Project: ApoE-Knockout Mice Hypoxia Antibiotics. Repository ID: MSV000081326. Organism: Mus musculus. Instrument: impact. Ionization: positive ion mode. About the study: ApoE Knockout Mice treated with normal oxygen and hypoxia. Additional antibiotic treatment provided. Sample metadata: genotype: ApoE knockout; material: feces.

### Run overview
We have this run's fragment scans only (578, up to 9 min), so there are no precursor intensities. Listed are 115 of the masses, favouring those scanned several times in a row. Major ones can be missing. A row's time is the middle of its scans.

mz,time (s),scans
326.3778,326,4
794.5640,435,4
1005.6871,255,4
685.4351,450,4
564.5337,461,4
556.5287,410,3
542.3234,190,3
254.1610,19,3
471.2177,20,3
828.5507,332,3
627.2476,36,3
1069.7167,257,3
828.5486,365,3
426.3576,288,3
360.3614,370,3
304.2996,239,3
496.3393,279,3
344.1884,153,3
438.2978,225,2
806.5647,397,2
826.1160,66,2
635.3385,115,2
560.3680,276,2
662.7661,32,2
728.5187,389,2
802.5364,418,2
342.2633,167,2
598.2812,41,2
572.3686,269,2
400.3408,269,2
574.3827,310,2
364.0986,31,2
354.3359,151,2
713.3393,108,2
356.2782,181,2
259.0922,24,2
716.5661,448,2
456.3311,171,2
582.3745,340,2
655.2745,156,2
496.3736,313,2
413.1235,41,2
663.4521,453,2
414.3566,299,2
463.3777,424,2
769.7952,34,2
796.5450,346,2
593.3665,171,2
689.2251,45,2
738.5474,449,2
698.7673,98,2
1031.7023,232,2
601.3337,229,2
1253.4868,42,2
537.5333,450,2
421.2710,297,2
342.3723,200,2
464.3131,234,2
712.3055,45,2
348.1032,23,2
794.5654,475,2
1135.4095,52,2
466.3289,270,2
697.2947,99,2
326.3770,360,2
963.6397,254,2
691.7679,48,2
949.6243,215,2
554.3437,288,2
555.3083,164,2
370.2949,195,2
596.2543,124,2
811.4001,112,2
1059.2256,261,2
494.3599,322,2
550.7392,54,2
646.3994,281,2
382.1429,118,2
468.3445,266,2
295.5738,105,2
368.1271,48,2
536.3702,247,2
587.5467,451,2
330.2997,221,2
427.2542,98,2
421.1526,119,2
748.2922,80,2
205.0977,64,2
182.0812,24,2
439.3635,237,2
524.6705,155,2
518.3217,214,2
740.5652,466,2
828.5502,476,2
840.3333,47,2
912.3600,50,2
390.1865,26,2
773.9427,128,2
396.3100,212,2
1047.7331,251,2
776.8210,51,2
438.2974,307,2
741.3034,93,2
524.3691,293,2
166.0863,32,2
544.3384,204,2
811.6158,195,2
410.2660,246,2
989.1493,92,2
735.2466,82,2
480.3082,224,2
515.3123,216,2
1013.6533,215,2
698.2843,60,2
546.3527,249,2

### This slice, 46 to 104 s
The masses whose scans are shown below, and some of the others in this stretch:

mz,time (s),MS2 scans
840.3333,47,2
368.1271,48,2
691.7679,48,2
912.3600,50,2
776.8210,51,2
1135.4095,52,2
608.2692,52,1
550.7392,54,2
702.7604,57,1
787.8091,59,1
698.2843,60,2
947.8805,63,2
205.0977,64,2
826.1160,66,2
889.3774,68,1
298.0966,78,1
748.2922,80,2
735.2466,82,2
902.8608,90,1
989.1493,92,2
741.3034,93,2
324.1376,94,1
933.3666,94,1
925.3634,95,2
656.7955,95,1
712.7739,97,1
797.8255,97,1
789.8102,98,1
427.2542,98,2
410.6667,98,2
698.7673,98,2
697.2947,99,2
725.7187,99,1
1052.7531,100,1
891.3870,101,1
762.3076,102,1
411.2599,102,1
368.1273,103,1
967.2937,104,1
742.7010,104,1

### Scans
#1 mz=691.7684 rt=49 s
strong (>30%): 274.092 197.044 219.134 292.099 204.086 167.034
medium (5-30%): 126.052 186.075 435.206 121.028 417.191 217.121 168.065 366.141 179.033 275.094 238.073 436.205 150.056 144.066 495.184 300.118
Small ions: 168.065 C8H10NO3+, 144.066 C6H10NO3+.

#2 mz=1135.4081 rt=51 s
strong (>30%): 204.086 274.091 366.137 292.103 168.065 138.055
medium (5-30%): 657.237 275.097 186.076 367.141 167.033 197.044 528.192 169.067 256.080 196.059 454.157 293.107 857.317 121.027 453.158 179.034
Small ions: 138.055 C7H8NO2+.

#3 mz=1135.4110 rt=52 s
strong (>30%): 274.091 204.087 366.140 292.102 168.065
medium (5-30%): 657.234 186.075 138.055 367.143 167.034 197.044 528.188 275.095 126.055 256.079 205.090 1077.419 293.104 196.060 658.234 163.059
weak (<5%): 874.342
Small ions: 138.055 C7H8NO2+, 126.055 C6H8NO2+.

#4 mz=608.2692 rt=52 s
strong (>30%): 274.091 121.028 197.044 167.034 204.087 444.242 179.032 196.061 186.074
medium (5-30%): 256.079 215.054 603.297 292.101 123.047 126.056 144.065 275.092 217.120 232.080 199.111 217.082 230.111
Ion formula probably C30H42NO12+. Confidence 0.54.
Fragment ions:
- 274.091: C11H16NO7+
- 232.080: C9H14NO6+
- 215.054: C9H11O6+
- 204.087: C8H14NO5+
- 199.111: C14H15O+
- 197.044: C9H9O5+
- 196.061: C9H10NO4+
- 167.034: C8H7O4+
- 144.065: C6H10NO3+
- 121.028: C7H5O2+

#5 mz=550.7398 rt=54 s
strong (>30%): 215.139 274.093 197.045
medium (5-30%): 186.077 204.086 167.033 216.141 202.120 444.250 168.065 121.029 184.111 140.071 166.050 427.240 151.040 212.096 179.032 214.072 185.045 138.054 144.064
Small ions: 140.071 C7H10NO2+.

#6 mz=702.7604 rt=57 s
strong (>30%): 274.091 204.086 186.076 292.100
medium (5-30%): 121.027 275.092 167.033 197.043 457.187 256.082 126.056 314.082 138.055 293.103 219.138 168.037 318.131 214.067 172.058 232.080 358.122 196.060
Small ions: 138.055 C7H8NO2+, 126.056 C6H8NO2+.

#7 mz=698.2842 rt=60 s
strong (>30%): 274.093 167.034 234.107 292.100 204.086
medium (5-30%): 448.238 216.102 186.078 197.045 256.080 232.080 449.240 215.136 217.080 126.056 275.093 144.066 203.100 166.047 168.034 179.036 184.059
Unknown.

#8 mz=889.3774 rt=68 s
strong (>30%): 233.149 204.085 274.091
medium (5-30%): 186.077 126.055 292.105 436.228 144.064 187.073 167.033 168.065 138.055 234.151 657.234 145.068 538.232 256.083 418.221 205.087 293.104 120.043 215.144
Ion formula probably C35H61N4O22+. Confidence 0.71.
Fragment ions:
- 657.234: C25H41N2O18+
- 538.232: C19H40NO16+
- 418.221: C23H32NO6+
- 292.105: C14H16N2O5+•
- 274.091: C11H16NO7+
- 256.083: C14H12N2O3+•
- 233.149: C10H21N2O4+
- 186.077: C8H12NO4+
- 168.065: C8H10NO3+
- 167.033: C6H5N3O3+•
- 138.055: C7H8NO2+
- 126.055: C6H8NO2+

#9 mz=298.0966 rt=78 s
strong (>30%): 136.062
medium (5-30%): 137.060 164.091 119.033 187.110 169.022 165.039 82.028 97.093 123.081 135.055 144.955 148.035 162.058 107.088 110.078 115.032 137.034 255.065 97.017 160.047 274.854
Tentatively 5'-methylthioadenosine, CSCC1OC(n2cnc3c(N)ncnc32)C(O)C1O or a related isomer (C11H15N5O3S, [M+H]+). Confidence 0.58.
Fragment ions:
- 162.058: C6H12NO2S+
- 137.060: C8H9O2+
- 137.034: C6H5N2O2+
- 136.062: C5H6N5+
- 135.055: C7H7N2O+
- 115.032: C4H7N2S+
- 82.028: C4H4NO+
Possible structures for C11H15N5O3S [M+H]+ (probability):
- 5'-methylthioadenosine, CSCC1OC(n2cnc3c(N)ncnc32)C(O)C1O: 0.07
- CSC1C(O)C(CO)OC1n1cnc2c(N)ncnc21: 0.05
- 2-(6-aminopurin-9-yl)-5-(2-sulfanylethyl)oxolane-3,4-diol, Nc1ncnc2c1ncn2C1OC(CCS)C(O)C1O: 0.03
- other: 0.85

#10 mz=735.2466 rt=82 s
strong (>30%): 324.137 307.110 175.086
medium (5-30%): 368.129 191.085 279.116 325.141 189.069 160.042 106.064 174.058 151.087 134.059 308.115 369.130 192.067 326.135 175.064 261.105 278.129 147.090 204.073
Ion formula probably C32H43N6O10S2+. Confidence 0.89. Class: Carboxylic acids and derivatives.
Fragment ions:
- 278.129: C17H16N3O+
- 261.105: C14H17N2OS+
- 204.073: C5H10N5O4+
- 175.086: C10H11N2O+
- 175.064: C5H11N4OS+
- 174.058: C7H12NO2S+
- 160.042: C6H10NO2S+
- 151.087: C8H11N2O+
- 134.059: C8H8NO+

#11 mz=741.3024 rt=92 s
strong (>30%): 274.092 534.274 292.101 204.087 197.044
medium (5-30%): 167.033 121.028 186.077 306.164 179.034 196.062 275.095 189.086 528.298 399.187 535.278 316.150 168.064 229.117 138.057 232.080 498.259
No confident match or formula.

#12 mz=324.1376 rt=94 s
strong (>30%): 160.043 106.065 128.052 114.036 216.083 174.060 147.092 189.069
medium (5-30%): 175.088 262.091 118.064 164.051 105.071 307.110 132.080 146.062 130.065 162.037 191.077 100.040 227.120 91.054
Likely CC1(C)SC(CNC(=O)C(N)c2ccccc2)NC1C(=O)O (C15H21N3O3S, [M+H]+). Confidence 0.76.
Fragment ions:
- 307.110: C15H19N2O3S+ loss of NH3
- 227.120: C11H19N2OS+ loss of C4H3NO2
- 216.083: C13H14NS+
- 189.069: C7H13N2O2S+
- 162.037: C9H8NS+
- 160.043: C6H10NO2S+
- 147.092: C9H11N2+
- 132.080: C9H10N+
- 130.065: C9H8N+
- 128.052: C6H10NS+
- 114.036: C5H8NS+
- 106.065: C7H8N+
- 100.040: C4H6NO2+
- 91.054: C7H7+ benzyl/tropylium
Possible structures for C15H21N3O3S [M+H]+ (probability):
- CC1(C)SC(CNC(=O)C(N)c2ccccc2)NC1C(=O)O: 0.76
- other: 0.24

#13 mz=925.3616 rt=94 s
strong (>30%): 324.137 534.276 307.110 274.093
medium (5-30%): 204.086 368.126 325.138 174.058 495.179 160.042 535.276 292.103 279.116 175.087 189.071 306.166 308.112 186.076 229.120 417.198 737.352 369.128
Unassigned.

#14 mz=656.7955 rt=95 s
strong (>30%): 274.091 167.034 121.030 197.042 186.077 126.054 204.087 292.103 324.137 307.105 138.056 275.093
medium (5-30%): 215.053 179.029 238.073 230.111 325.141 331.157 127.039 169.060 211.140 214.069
Small ions: 169.060 C7H9N2O3+.

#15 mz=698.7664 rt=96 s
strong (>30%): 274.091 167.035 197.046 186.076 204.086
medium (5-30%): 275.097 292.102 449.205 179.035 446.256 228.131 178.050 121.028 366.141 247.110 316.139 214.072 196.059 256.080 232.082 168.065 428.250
No confident match or formula.

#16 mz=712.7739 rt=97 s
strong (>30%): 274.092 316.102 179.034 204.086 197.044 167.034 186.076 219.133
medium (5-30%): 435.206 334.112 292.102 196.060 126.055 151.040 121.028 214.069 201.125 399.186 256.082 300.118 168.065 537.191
Unknown.

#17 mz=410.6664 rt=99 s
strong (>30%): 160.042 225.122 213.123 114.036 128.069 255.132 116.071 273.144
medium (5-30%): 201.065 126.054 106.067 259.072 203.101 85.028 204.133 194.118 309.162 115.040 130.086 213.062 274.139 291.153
Small ions: 130.086 C6H12NO2+, 116.071 C5H10NO2+, 85.028 C4H5O2+.

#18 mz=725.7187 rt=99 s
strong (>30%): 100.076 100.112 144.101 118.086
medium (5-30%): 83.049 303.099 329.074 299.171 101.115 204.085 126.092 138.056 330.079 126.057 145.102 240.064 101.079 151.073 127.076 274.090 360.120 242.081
Small ions: 127.076 C7H11O2+, 126.092 C7H12NO+, 118.086 C5H12NO2+, 100.112 C6H14N+, 100.076 C5H10NO+.

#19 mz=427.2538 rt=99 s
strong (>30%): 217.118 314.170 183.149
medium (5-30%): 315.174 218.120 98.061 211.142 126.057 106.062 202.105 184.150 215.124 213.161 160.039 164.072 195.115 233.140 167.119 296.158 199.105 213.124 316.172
Likely formula C20H34N4O6 ([M+H]+, ion C20H35N4O6+). A better scan would help confirm this. Confidence 0.70.
Fragment ions:
- 314.170: C14H24N3O5+
- 233.140: C12H17N4O+
- 217.118: C9H17N2O4+
- 213.124: C10H17N2O3+
- 183.149: C10H19N2O+
- 160.039: C9H6NO2+

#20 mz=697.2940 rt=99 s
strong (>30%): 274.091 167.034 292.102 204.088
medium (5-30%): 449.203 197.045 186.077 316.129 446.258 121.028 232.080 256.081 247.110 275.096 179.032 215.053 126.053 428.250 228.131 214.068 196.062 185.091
Unknown.

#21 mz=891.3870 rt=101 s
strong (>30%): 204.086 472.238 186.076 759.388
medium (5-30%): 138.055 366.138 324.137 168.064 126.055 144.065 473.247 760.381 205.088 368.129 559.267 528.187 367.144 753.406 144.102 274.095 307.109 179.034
Small ions: 144.102 C7H14NO2+, 144.065 C6H10NO3+, 138.055 C7H8NO2+, 126.055 C6H8NO2+.

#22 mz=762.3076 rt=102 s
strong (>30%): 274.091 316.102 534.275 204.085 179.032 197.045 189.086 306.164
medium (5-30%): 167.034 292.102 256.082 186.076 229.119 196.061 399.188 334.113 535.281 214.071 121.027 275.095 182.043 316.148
Unknown.

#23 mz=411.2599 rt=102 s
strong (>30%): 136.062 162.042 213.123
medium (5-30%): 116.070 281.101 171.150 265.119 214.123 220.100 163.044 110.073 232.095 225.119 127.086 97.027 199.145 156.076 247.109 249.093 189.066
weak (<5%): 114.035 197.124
Tentatively CC(C)C(N)C(=O)NC(C(=O)N1CCCC1C(=O)N1CCCC1C(=O)O)C(C)C or a related isomer (C20H34N4O5, [M+H]+). Confidence 0.60.
Fragment ions:
- 281.101: C12H15N3O5+•
- 225.119: C6H17N4O5+
- 214.123: C14H16NO+
- 213.123: C10H17N2O3+
- 199.145: C10H19N2O2+
- 197.124: C5H17N4O4+
- 189.066: C10H9N2O2+
- 162.042: C8H6N2O2+•
- 156.076: C6H10N3O2+
- 136.062: C7H8N2O+•
- 127.086: C6H11N2O+
- 116.070: C5H10NO2+

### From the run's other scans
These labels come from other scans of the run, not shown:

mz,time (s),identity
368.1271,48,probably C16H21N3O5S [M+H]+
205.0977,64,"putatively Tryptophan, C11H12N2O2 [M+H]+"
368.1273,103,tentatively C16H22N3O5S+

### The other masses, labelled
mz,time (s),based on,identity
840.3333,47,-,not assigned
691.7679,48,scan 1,not assigned
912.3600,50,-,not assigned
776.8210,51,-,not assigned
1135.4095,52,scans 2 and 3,not assigned
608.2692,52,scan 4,tentatively C30H42NO12+
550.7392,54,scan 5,not assigned
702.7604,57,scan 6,not assigned
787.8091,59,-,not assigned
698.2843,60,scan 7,not assigned
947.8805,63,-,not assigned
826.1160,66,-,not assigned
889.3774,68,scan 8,tentatively C35H61N4O22+
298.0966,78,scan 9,"tentatively 5'-methylthioadenosine or an isomer, C11H15N5O3S [M+H]+"
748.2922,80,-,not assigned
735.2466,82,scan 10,tentatively C32H43N6O10S2+
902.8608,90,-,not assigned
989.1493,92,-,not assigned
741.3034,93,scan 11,not assigned
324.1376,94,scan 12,"likely CC1(C)SC(CNC(=O)C(N)c2ccccc2)NC1C(=O)O, C15H21N3O3S [M+H]+"
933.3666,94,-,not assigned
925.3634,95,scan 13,not assigned
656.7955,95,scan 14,not assigned
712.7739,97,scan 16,not assigned
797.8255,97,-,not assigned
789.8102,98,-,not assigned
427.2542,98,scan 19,probably C20H34N4O6 [M+H]+
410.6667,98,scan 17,not assigned
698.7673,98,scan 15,not assigned
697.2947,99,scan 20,not assigned
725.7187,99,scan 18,not assigned
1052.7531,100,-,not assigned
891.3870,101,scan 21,not assigned
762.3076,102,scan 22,not assigned
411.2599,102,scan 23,"tentatively CC(C)C(N)C(=O)NC(C(=O)N1CCCC1C(=O)N1CCCC1C(=O)O)C(C)C or an isomer, C20H34N4O5 [M+H]+"
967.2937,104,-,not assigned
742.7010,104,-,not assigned